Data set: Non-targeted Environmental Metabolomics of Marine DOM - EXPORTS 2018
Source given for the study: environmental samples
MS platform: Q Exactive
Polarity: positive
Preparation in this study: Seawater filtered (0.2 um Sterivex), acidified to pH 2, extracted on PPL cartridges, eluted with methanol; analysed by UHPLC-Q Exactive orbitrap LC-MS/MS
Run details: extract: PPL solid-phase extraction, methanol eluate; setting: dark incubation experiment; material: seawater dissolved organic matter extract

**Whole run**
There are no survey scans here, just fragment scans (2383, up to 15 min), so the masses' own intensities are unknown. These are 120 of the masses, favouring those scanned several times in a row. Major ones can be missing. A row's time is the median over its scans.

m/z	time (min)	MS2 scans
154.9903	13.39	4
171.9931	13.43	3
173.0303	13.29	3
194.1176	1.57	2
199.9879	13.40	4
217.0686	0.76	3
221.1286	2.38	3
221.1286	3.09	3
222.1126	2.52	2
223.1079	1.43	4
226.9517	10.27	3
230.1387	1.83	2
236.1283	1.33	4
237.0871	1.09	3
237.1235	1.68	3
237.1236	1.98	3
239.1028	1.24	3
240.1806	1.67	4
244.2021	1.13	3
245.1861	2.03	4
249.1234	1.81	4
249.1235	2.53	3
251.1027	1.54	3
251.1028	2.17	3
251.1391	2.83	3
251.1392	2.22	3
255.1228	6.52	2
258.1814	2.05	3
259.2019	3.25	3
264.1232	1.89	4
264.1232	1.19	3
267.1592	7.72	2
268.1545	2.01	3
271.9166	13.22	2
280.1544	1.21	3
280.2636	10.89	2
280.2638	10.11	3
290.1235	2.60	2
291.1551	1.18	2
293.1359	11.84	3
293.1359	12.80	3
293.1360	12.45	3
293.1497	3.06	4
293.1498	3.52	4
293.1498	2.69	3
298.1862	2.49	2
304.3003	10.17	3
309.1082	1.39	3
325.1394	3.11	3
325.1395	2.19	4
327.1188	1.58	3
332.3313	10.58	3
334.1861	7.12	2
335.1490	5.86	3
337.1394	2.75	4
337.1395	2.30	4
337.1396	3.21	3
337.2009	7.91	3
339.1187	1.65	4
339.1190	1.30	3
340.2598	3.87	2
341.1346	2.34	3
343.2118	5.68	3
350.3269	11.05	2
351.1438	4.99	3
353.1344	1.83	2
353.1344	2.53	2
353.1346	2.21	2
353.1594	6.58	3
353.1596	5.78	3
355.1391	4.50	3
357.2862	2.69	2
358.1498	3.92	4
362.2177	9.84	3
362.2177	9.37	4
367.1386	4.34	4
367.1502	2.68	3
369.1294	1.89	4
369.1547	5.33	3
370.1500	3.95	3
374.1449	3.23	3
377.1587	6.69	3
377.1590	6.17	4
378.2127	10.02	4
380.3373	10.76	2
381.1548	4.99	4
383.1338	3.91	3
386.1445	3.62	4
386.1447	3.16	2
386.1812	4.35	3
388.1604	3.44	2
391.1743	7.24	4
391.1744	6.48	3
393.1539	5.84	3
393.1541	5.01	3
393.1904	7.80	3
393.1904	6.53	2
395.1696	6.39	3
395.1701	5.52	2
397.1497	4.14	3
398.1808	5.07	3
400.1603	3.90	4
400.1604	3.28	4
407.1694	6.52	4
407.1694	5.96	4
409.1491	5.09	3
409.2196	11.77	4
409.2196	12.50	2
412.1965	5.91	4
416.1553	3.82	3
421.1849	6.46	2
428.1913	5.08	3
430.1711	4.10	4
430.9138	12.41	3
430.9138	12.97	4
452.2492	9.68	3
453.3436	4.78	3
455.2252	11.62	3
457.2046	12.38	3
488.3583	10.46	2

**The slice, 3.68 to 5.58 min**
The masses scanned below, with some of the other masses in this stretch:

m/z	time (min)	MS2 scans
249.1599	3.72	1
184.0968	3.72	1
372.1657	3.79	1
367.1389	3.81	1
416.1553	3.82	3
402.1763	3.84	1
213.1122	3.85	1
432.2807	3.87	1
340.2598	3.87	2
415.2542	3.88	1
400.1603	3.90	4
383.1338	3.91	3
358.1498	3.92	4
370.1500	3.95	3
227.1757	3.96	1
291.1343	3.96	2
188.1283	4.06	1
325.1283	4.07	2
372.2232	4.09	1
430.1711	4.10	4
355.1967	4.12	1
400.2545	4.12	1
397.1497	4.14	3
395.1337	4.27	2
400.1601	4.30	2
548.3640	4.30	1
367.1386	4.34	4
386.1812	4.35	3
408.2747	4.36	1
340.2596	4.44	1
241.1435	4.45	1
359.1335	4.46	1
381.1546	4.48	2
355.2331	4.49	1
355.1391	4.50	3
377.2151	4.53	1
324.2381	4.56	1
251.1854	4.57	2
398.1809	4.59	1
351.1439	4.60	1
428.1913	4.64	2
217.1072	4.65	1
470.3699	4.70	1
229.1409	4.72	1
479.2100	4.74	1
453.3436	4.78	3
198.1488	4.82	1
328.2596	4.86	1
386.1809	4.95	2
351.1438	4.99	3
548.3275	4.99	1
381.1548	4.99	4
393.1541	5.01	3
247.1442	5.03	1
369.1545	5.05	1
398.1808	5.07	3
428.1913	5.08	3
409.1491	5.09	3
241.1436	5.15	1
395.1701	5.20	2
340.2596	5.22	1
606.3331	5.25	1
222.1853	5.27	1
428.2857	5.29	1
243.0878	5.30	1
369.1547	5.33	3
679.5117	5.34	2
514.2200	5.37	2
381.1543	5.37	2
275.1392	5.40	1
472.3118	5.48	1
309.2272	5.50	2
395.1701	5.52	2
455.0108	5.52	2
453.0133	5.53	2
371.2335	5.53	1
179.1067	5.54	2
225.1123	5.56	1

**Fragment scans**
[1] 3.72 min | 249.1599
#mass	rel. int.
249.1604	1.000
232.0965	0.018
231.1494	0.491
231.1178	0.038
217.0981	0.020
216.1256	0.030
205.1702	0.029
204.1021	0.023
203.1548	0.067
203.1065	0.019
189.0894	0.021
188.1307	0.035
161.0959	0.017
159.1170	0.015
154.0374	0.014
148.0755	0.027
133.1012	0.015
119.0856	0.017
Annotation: The ion is C14H21N2O2+. Confidence 0.97.
Peaks: 249.1604 C14H21N2O2+ precursor | 231.1494 C14H19N2O+ loss of H2O | 205.1702 C13H21N2+ loss of CO2 | 204.1021 C12H14NO2+ loss of C2H7N | 203.1548 C13H19N2+ loss of CH2O2 | 148.0755 C9H10NO+

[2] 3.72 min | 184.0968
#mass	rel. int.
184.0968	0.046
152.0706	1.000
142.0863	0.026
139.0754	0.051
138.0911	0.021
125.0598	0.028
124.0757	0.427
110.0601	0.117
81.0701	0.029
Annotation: Ion C9H14NO3+, likely [M+H]+ of C9H13NO3; structure open. Confidence 0.81.
Peaks: 184.0968 C9H14NO3+ precursor | 152.0706 C8H10NO2+ loss of CH4O | 139.0754 C8H11O2+ loss of CH3NO | 124.0757 C7H10NO+ loss of C2H4O2 | 110.0601 C6H8NO+ loss of C3H6O2

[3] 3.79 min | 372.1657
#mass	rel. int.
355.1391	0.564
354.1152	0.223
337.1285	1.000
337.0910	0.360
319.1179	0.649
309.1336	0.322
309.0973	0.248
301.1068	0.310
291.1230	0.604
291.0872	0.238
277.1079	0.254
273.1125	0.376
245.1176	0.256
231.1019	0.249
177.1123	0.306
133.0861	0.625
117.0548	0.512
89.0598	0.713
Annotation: The ion is C17H26NO8+. Confidence 1.00.
Peaks: 355.1391 C17H23O8+ loss of NH3 | 337.1285 C17H21O7+ loss of H2O + NH3 | 319.1179 C17H19O6+ loss of 2 H2O + NH3 | 309.1336 C16H21O6+ loss of CH5NO2 | 309.0973 C15H17O7+ | 301.1068 C17H17O5+ | 291.1230 C16H19O5+ | 291.0872 C15H15O6+ | 277.1079 C15H17O5+ | 273.1125 C16H17O4+ | 245.1176 C15H17O3+ | 231.1019 C14H15O3+ | 177.1123 C8H17O4+ | 133.0861 C6H13O3+ | 117.0548 C5H9O3+ | 89.0598 C4H9O2+

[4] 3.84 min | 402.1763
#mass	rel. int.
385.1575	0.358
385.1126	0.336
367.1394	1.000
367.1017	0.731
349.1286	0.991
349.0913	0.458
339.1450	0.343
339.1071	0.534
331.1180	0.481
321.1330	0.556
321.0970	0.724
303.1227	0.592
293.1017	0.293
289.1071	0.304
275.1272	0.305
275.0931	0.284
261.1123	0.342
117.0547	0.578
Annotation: Ion C18H28NO9+, likely [M+NH4]+ of C18H24O9; structure open. Confidence 0.94.
Peaks: 367.1394 C18H23O8+ loss of H2O + NH3 | 349.1286 C18H21O7+ loss of 2 H2O + NH3 | 339.1450 C17H23O7+ loss of CH5NO2 | 339.1071 C16H19O8+ | 331.1180 C18H19O6+ | 321.1330 C17H21O6+ | 321.0970 C16H17O7+ | 303.1227 C17H19O5+ | 293.1017 C15H17O6+ | 289.1071 C16H17O5+ | 275.1272 C16H19O4+ | 261.1123 C15H17O4+ | 117.0547 C5H9O3+

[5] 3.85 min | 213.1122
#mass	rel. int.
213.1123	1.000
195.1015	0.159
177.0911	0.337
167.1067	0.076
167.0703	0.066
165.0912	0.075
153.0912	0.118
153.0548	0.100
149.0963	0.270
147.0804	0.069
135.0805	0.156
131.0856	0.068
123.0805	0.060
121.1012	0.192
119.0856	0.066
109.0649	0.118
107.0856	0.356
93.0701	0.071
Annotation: Ion C11H17O4+, likely [M+H]+ of C11H16O4; structure open. Confidence 0.92.
Peaks: 213.1123 C11H17O4+ precursor | 195.1015 C11H15O3+ loss of H2O | 177.0911 C11H13O2+ loss of 2 H2O | 167.1067 C10H15O2+ loss of CH2O2 | 167.0703 C9H11O3+ loss of C2H6O | 165.0912 C10H13O2+ loss of CH4O2 | 153.0912 C9H13O2+ loss of C2H4O2 | 153.0548 C8H9O3+ loss of C3H8O | 149.0963 C10H13O+ loss of CH2O2 + H2O | 147.0804 C10H11O+ | 135.0805 C9H11O+ loss of C2H6O3 | 131.0856 C10H11+ | 121.1012 C9H13+ loss of C2H4O4 | 119.0856 C9H11+ loss of C2H6O4 | 109.0649 C7H9O+ | 107.0856 C8H11+ | 93.0701 C7H9+

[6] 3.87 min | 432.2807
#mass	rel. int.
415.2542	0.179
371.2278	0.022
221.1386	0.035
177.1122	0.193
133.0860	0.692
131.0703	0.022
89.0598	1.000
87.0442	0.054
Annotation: Likely Nonaethylene glycol, OCCOCCOCCOCCOCCOCCOCCOCCOCCO (C18H38O10, [M+NH4]+). Confidence 0.88. Likely class: Organooxygen compounds.
Peaks: 415.2542 C18H39O10+ loss of NH3 | 177.1122 C8H17O4+ | 133.0860 C6H13O3+ | 89.0598 C4H9O2+ | 87.0442 C4H7O2+
Chance of each structure for C18H38O10 [M+NH4]+: Nonaethylene glycol, OCCOCCOCCOCCOCCOCCOCCOCCOCCO: 0.88 | something else: 0.12

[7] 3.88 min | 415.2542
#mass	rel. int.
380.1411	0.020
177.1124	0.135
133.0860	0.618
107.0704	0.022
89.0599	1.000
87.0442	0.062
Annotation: Elutes with scan 6, and together they fit one molecule, C18H38O10, as [M+NH4]+ there and [M+H]+ here. Formula C18H38O10, ion [M+H]+. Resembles Nonaethylene glycol (OCCOCCOCCOCCOCCOCCOCCOCCOCCO) but not peak for peak; possibly an isomer. (Organooxygen compounds).
Peaks: 177.1124 C8H17O4+ | 133.0860 C6H13O3+ | 107.0704 C4H11O3+ | 89.0599 C4H9O2+ | 87.0442 C4H7O2+

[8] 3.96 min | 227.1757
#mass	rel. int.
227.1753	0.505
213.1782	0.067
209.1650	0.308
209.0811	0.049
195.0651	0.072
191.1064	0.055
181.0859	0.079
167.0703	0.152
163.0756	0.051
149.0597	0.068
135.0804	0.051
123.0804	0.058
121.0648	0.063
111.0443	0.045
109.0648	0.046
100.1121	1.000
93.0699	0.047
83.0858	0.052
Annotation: Ion C12H23N2O2+, likely [M+H]+ of C12H22N2O2; structure open. Confidence 0.81.
Peaks: 227.1753 C12H23N2O2+ precursor | 209.1650 C12H21N2O+ loss of H2O | 135.0804 C9H11O+ | 121.0648 C8H9O+ | 111.0443 C6H7O2+ | 109.0648 C7H9O+ | 100.1121 C6H14N+ | 93.0699 C7H9+ | 83.0858 C6H11+
Chance of each structure for C12H22N2O2 [M+H]+: 1,8-diazacyclotetradecane-2,7-dione, O=C1CCCCC(=O)NCCCCCCN1: 0.10 | something else: 0.90

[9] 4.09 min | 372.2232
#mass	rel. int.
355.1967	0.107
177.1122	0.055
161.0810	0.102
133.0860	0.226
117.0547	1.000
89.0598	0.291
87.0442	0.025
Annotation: Likely COC(=O)COCCOCCOCCOCCOCCOCCO (C15H30O9, [M+NH4]+). Confidence 0.73. Likely class: Carboxylic acids and derivatives.
Peaks: 355.1967 C15H31O9+ loss of NH3 | 177.1122 C8H17O4+ | 161.0810 C7H13O4+ | 133.0860 C6H13O3+ | 117.0547 C5H9O3+ | 89.0598 C4H9O2+
Chance of each structure for C15H30O9 [M+NH4]+: COC(=O)COCCOCCOCCOCCOCCOCCO: 0.73 | O=C(O)CCOCCOCCOCCOCCOCCOCCO: 0.05 | something else: 0.22

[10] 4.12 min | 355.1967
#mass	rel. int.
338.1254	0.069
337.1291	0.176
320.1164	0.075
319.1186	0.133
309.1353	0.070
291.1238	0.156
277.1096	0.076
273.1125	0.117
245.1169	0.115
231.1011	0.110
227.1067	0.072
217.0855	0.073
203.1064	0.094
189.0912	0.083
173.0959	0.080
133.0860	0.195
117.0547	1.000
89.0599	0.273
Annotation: Comes out with scan 9, and together they fit one molecule, C15H30O9, as [M+NH4]+ there and [M+H]+ here. Tentatively COC(=O)COCCOCCOCCOCCOCCOCCO or a related isomer (C15H30O9, [M+H]+). Confidence 0.51. Likely class: Carboxylic acids and derivatives.
Peaks: 189.0912 C12H13O2+ | 173.0959 C12H13O+ | 133.0860 C6H13O3+ | 117.0547 C5H9O3+ | 89.0599 C4H9O2+
Chance of each structure for C15H30O9 [M+H]+: COC(=O)COCCOCCOCCOCCOCCOCCO: 0.27 | something else: 0.73

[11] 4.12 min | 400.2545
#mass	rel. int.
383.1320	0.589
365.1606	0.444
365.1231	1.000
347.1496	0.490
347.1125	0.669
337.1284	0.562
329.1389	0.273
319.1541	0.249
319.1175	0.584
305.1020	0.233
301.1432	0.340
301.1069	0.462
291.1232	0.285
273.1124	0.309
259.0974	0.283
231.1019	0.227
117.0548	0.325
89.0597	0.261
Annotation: Ion C17H38NO9+, likely [M+NH4]+ of C17H34O9; structure open. Much of the strong signal is not assigned to this ion.

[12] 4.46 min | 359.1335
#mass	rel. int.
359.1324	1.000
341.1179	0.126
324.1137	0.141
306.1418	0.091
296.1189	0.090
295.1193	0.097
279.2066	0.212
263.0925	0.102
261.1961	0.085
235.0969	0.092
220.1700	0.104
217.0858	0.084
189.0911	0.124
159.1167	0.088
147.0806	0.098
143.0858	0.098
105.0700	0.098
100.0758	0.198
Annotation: Tentative composition C16H23O9+. This scan alone may not settle the call. Confidence 0.87.
Peaks: 359.1324 C16H23O9+ precursor | 263.0925 C14H15O5+ | 235.0969 C13H15O4+ | 217.0858 C13H13O3+ | 189.0911 C12H13O2+ | 159.1167 C12H15+ | 147.0806 C10H11O+ | 143.0858 C11H11+ | 105.0700 C8H9+

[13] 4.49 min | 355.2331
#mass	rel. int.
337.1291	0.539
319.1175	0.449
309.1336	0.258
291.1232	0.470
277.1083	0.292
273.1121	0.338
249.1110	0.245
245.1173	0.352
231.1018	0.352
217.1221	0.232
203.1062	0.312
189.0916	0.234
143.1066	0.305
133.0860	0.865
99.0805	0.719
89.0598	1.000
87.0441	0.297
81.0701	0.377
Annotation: Ion C16H35O8+, likely [M+H]+ of C16H34O8; structure open. Confidence 0.89.
Peaks: 189.0916 C12H13O2+ | 143.1066 C8H15O2+ | 133.0860 C6H13O3+ | 99.0805 C6H11O+ | 89.0598 C4H9O2+ | 87.0441 C4H7O2+ | 81.0701 C6H9+

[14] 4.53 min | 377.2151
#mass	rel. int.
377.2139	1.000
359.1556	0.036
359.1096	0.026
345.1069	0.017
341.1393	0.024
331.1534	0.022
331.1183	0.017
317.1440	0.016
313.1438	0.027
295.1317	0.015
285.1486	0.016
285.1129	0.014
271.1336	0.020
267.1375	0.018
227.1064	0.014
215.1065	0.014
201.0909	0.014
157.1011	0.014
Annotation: Elutes with scan 13, and together they fit one molecule, C16H34O8, as [M+H]+ there and [M+Na]+ here. That would make the ion C16H34NaO8+.

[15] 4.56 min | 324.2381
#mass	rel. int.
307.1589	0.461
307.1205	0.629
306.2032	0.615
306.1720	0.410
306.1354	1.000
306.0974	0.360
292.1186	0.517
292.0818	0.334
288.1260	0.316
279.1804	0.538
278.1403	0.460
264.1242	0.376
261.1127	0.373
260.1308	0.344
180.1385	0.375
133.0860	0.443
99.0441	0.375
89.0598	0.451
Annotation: Tentative composition C15H34NO6+. Another ion of the same compound would help confirm this.

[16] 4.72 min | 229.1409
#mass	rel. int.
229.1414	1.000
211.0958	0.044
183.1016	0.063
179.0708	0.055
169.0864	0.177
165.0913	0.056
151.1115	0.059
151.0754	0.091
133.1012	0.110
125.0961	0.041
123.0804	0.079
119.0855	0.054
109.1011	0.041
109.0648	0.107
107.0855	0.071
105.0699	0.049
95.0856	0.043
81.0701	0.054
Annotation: Ion C10H22NaO4+, likely [M+Na]+ of C10H22O4; structure open. Another ion of the same compound would help confirm this. Confidence 0.73.
Peaks: 229.1414 C10H22NaO4+ precursor | 151.1115 C10H15O+ | 133.1012 C10H13+ | 125.0961 C8H13O+ | 119.0855 C9H11+ | 109.1011 C8H13+ | 109.0648 C7H9O+ | 107.0855 C8H11+ | 105.0699 C8H9+ | 95.0856 C7H11+ | 81.0701 C6H9+

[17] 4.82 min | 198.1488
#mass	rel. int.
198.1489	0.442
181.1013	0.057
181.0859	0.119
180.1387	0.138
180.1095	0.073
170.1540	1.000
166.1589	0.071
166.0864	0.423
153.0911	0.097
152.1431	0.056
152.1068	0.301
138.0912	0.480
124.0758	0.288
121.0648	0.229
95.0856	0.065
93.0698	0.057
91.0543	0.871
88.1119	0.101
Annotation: The ion is C11H20NO2+. This scan alone may not settle the call. Confidence 0.96.
Peaks: 198.1489 C11H20NO2+ precursor | 180.1387 C11H18NO+ loss of H2O | 170.1540 C10H20NO+ loss of CO | 153.0911 C9H13O2+ loss of C2H7N | 152.1431 C10H18N+ loss of CH2O2 | 152.1068 C9H14NO+ loss of C2H6O | 138.0912 C8H12NO+ loss of C3H8O | 124.0758 C7H10NO+ loss of C4H10O | 121.0648 C8H9O+ | 95.0856 C7H11+ | 93.0698 C7H9+ | 91.0543 C7H7+ | 88.1119 C5H14N+

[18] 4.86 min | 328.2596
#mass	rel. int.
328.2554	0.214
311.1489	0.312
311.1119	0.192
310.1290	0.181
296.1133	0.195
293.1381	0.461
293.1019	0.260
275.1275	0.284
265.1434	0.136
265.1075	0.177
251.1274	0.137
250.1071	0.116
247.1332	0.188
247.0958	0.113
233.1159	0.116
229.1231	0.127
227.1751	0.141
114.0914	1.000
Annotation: The ion is C17H34N3O3+. This scan alone may not settle the call. Much of the strong signal is not assigned to this ion.

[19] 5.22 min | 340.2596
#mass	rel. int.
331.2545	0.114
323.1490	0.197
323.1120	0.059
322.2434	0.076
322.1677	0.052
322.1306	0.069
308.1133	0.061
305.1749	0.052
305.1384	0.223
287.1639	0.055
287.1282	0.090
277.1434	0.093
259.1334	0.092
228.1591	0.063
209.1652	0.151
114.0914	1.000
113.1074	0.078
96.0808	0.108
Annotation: Ion C18H34N3O3+, likely [M+H]+ of C18H33N3O3; structure open. Confidence 0.86.
Peaks: 228.1591 C12H22NO3+ | 209.1652 C12H21N2O+ | 114.0914 C6H12NO+ | 113.1074 C6H13N2+ | 96.0808 C6H10N+
Chance of each structure for C18H33N3O3 [M+H]+: O=C1CCCCCNC(=O)CCCCCNC(=O)CCCCCN1: 0.25 | something else: 0.75

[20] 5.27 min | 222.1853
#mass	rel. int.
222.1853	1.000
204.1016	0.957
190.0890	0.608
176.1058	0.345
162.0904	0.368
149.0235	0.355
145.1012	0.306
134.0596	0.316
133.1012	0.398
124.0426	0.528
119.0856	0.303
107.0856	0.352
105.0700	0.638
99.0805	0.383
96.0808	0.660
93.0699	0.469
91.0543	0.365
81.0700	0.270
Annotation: The ion is C14H24NO+. Confidence 0.99.
Peaks: 222.1853 C14H24NO+ precursor | 145.1012 C11H13+ | 133.1012 C10H13+ loss of C4H11NO | 119.0856 C9H11+ | 107.0856 C8H11+ | 105.0700 C8H9+ | 99.0805 C6H11O+ | 96.0808 C6H10N+ | 93.0699 C7H9+ | 91.0543 C7H7+ | 81.0700 C6H9+

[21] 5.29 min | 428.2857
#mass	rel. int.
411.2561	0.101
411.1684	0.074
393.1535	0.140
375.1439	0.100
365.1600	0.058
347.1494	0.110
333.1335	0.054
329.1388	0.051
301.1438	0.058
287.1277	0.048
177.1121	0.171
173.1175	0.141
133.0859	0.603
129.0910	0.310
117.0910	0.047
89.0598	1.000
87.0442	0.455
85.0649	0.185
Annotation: Tentatively C=CCOCCOCCOCCOCCOCCOCCOCCOCCO or a related isomer (C19H38O9, [M+NH4]+). Confidence 0.50. Likely class: Organooxygen compounds.
Peaks: 177.1121 C8H17O4+ | 173.1175 C9H17O3+ | 133.0859 C6H13O3+ | 129.0910 C7H13O2+ | 117.0910 C6H13O2+ | 89.0598 C4H9O2+ | 87.0442 C4H7O2+ | 85.0649 C5H9O+
Chance of each structure for C19H38O9 [M+NH4]+: C=CCOCCOCCOCCOCCOCCOCCOCCOCCO: 0.33 | C=C(C)OCCOCCOCCOCCOCCOCCOCCOCCO: 0.05 | something else: 0.62

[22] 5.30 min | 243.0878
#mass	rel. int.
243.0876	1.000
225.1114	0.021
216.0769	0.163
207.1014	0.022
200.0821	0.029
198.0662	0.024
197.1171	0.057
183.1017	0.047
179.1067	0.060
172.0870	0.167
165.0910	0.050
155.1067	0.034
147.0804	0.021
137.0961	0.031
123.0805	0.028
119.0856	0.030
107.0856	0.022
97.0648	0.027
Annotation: [M+H]+ of C12H10N4O2; probably lumichrome, Cc1cc2nc3[nH]c(=O)[nH]c(=O)c3nc2cc1C or a near isomer.

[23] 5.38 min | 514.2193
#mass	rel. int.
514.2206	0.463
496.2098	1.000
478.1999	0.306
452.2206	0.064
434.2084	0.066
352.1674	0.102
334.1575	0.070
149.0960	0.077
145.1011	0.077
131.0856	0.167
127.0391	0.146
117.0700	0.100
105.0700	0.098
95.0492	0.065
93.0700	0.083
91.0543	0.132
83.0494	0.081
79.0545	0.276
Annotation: Mass differences fit H2O to 496.2098, C6H10O5 to 352.1674. By mass alone: 149.0960 C10H13O+, 145.1011 C11H13+, 131.0856 C10H11+, 127.0391 C6H7O3+, 117.0700 C9H9+, 105.0700 C8H9+, 95.0492 C6H7O+, 93.0700 C7H9+, 91.0543 C7H7+, 83.0494 C5H7O+, 79.0545 C6H7+. Formula candidates: C24H37NO9P+ 0.49; C26H37KNO7+ 0.09. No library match.

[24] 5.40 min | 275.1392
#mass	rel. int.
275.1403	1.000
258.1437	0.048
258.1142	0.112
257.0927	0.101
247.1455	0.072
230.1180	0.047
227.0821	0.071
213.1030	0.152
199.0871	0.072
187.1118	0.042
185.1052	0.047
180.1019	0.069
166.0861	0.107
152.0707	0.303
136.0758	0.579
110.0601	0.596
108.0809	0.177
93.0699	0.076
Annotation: Tentative composition C15H19N2O3+. Confidence 0.88.
Peaks: 275.1403 C15H19N2O3+ precursor | 230.1180 C14H16NO2+ loss of CH3NO | 227.0821 C13H11N2O2+ | 213.1030 C13H13N2O+ loss of C2H6O2 | 199.0871 C12H11N2O+ loss of C3H8O2 | 187.1118 C13H15O+ loss of C2H4N2O2 | 180.1019 C10H14NO2+ loss of C5H5NO | 166.0861 C9H12NO2+ | 152.0707 C8H10NO2+ | 136.0758 C8H10NO+ | 110.0601 C6H8NO+ | 108.0809 C7H10N+ | 93.0699 C7H9+

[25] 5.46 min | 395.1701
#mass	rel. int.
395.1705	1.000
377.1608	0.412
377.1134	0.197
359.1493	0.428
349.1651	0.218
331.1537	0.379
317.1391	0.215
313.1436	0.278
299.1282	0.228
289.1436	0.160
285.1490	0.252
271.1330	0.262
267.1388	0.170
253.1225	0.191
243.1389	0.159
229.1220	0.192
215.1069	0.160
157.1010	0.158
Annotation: Ion C20H27O8+, likely [M+H]+ of C20H26O8; structure open. Confidence 0.86.
Peaks: 395.1705 C20H27O8+ precursor | 377.1608 C20H25O7+ loss of H2O | 359.1493 C20H23O6+ loss of 2 H2O | 349.1651 C19H25O6+ loss of CH2O2 | 331.1537 C19H23O5+ loss of CH2O2 + H2O | 317.1391 C18H21O5+ loss of C2H6O3 | 313.1436 C19H21O4+ | 299.1282 C18H19O4+ | 289.1436 C17H21O4+ | 285.1490 C18H21O3+ | 271.1330 C17H19O3+ | 267.1388 C18H19O2+ | 253.1225 C17H17O2+ | 243.1389 C16H19O2+ | 229.1220 C15H17O2+ | 215.1069 C14H15O2+ | 157.1010 C12H13+

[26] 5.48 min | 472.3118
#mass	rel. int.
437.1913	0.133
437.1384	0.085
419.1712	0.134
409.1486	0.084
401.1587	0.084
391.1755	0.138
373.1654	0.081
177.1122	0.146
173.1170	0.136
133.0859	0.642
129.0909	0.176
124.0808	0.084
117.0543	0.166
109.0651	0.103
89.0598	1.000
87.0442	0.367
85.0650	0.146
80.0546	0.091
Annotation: Tentatively C=CCOCCOCCOCCOCCOCCOCCOCCOCCOCCO or a related isomer (C21H42O10, [M+NH4]+). Confidence 0.50. Likely class: Organooxygen compounds.
Peaks: 177.1122 C8H17O4+ | 173.1170 C9H17O3+ | 133.0859 C6H13O3+ | 129.0909 C7H13O2+ | 117.0543 C5H9O3+ | 109.0651 C7H9O+ | 89.0598 C4H9O2+ | 87.0442 C4H7O2+ | 85.0650 C5H9O+
Chance of each structure for C21H42O10 [M+NH4]+: C=CCOCCOCCOCCOCCOCCOCCOCCOCCOCCO: 0.33 | something else: 0.67

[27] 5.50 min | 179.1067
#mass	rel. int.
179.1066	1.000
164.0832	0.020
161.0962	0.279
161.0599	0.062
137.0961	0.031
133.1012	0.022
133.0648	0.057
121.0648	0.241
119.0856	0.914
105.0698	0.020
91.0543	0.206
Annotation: The ion is C11H15O2+. Confidence 1.00.
Peaks: 179.1066 C11H15O2+ precursor | 161.0962 C11H13O+ loss of H2O | 133.0648 C9H9O+ loss of C2H6O | 121.0648 C8H9O+ loss of C3H6O | 119.0856 C9H11+ loss of C2H4O2 | 91.0543 C7H7+ loss of C4H8O2

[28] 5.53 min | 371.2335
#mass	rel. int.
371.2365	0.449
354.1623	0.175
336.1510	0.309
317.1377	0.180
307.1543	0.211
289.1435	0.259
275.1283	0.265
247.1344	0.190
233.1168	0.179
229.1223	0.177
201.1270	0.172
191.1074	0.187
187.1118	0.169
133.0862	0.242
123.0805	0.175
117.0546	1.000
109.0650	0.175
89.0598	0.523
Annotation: By mass alone: 133.0862 C6H13O3+, 117.0546 C5H9O3+, 109.0650 C7H9O+, 89.0598 C4H9O2+. Formula: undetermined. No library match.

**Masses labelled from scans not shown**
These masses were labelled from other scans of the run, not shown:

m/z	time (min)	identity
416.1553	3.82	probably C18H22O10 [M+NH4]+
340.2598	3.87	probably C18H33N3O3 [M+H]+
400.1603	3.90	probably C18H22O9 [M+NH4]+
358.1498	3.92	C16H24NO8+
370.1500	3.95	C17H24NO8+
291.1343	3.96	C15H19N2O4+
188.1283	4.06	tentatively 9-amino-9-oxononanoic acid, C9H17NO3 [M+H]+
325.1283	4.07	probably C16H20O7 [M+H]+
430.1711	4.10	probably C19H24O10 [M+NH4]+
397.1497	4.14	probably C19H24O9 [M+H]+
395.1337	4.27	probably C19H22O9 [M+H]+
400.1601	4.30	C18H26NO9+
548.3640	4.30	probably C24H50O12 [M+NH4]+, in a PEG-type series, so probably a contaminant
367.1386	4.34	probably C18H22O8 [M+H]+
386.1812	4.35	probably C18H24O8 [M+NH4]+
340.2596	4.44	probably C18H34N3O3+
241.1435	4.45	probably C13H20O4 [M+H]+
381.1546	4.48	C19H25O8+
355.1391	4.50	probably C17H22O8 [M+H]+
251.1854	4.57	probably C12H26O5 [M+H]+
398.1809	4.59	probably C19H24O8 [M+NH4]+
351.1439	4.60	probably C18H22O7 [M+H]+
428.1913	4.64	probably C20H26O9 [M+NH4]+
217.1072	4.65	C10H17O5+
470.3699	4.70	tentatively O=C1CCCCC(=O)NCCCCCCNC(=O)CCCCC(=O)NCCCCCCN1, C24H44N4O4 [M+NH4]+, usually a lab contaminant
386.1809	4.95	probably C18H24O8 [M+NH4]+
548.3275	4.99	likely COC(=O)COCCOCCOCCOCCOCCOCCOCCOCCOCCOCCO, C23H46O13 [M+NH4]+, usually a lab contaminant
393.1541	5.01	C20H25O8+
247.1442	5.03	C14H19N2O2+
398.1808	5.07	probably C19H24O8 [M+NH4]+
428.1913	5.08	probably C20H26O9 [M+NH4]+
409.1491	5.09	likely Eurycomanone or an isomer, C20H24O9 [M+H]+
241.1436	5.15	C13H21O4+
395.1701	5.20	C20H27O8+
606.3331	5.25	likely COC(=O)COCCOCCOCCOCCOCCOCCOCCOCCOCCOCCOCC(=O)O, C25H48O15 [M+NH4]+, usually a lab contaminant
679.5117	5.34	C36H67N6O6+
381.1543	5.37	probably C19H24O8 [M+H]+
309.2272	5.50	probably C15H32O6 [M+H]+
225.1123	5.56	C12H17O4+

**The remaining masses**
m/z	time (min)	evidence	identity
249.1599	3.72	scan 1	C14H21N2O2+
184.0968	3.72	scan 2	probably C9H13NO3 [M+H]+
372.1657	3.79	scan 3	C17H26NO8+
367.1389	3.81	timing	probably [M+H-H2O]+ of the molecule that gives 402.1763 (C18H24O9)
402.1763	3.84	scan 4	probably C18H24O9 [M+NH4]+
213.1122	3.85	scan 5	probably C11H16O4 [M+H]+
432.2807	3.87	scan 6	likely Nonaethylene glycol, C18H38O10 [M+NH4]+, usually a lab contaminant
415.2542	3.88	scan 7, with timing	probably [M+H]+ of the molecule that gives 432.2807 (likely Nonaethylene glycol), usually a lab contaminant
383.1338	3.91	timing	probably [M+H]+ of the molecule that gives 400.1603 (C18H22O9)
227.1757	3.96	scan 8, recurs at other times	probably C12H22N2O2 [M+H]+ (perhaps background, or a peak's tail)
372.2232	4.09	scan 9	likely COC(=O)COCCOCCOCCOCCOCCOCCO, C15H30O9 [M+NH4]+, usually a lab contaminant
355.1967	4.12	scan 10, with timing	probably [M+H]+ of the molecule that gives 372.2232 (likely COC(=O)COCCOCCOCCOCCOCCOCCO), usually a lab contaminant
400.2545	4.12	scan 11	probably C17H34O9 [M+NH4]+ (the spectrum may be mixed)
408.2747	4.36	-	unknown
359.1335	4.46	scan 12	tentatively C16H23O9+
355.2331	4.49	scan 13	probably C16H34O8 [M+H]+
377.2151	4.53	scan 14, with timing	probably [M+Na]+ of the molecule that gives 355.2331 (C16H34O8)
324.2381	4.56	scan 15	tentatively C15H34NO6+
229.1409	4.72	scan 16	probably C10H22O4 [M+Na]+
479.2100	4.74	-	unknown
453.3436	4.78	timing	probably [M+H]+ of the molecule that gives 470.3699 (tentatively O=C1CCCCC(=O)NCCCCCCNC(=O)CCCCC(=O)NCCCCCCN1), usually a lab contaminant
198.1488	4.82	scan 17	probably C11H20NO2+
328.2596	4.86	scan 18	probably C17H34N3O3+ (the spectrum may be mixed)
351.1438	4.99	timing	probably [M+H-H2O]+ of the molecule that gives 386.1809 (C18H24O8)
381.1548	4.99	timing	probably [M+H]+ of the molecule that gives 398.1808 (C19H24O8)
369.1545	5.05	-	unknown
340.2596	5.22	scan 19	probably C18H33N3O3 [M+H]+
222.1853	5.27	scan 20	C14H24NO+
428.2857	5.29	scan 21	tentatively C=CCOCCOCCOCCOCCOCCOCCOCCOCCO or an isomer, C19H38O9 [M+NH4]+, usually a lab contaminant
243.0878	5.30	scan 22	likely lumichrome or an isomer, C12H10N4O2 [M+H]+
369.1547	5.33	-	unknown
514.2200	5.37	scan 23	unknown
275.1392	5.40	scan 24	tentatively C15H19N2O3+
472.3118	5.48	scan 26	tentatively C=CCOCCOCCOCCOCCOCCOCCOCCOCCOCCO or an isomer, C21H42O10 [M+NH4]+, usually a lab contaminant
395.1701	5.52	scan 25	probably C20H26O8 [M+H]+
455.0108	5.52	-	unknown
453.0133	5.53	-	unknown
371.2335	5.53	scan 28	unknown
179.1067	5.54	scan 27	C11H15O2+

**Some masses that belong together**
- At 3.84 min, 2 masses probably come from one molecule, C18H24O9: 402.1763 [M+NH4]+ and 367.1389 [M+H-H2O]+.
- At 3.87 min, 2 masses probably come from one molecule, likely Nonaethylene glycol (C18H38O10), usually a lab contaminant: 432.2807 [M+NH4]+ and 415.2542 [M+H]+.
- At 3.90 min, 2 masses probably come from one molecule, C18H22O9: 400.1603 [M+NH4]+ and 383.1338 [M+H]+.
- At 4.09 min, 2 masses probably come from one molecule, likely COC(=O)COCCOCCOCCOCCOCCOCCO (C15H30O9), usually a lab contaminant: 372.2232 [M+NH4]+ and 355.1967 [M+H]+.
- At 4.49 min, 2 masses probably come from one molecule, C16H34O8: 355.2331 [M+H]+ and 377.2151 [M+Na]+.
- At 4.70 min, 2 masses probably come from one molecule, tentatively O=C1CCCCC(=O)NCCCCCCNC(=O)CCCCC(=O)NCCCCCCN1 (C24H44N4O4), usually a lab contaminant: 470.3699 [M+NH4]+ and 453.3436 [M+H]+.
- At 4.95 min, 2 masses probably come from one molecule, C18H24O8: 386.1809 [M+NH4]+ and 351.1438 [M+H-H2O]+.
- At 5.07 min, 2 masses probably come from one molecule, C19H24O8: 398.1808 [M+NH4]+ and 381.1548 [M+H]+.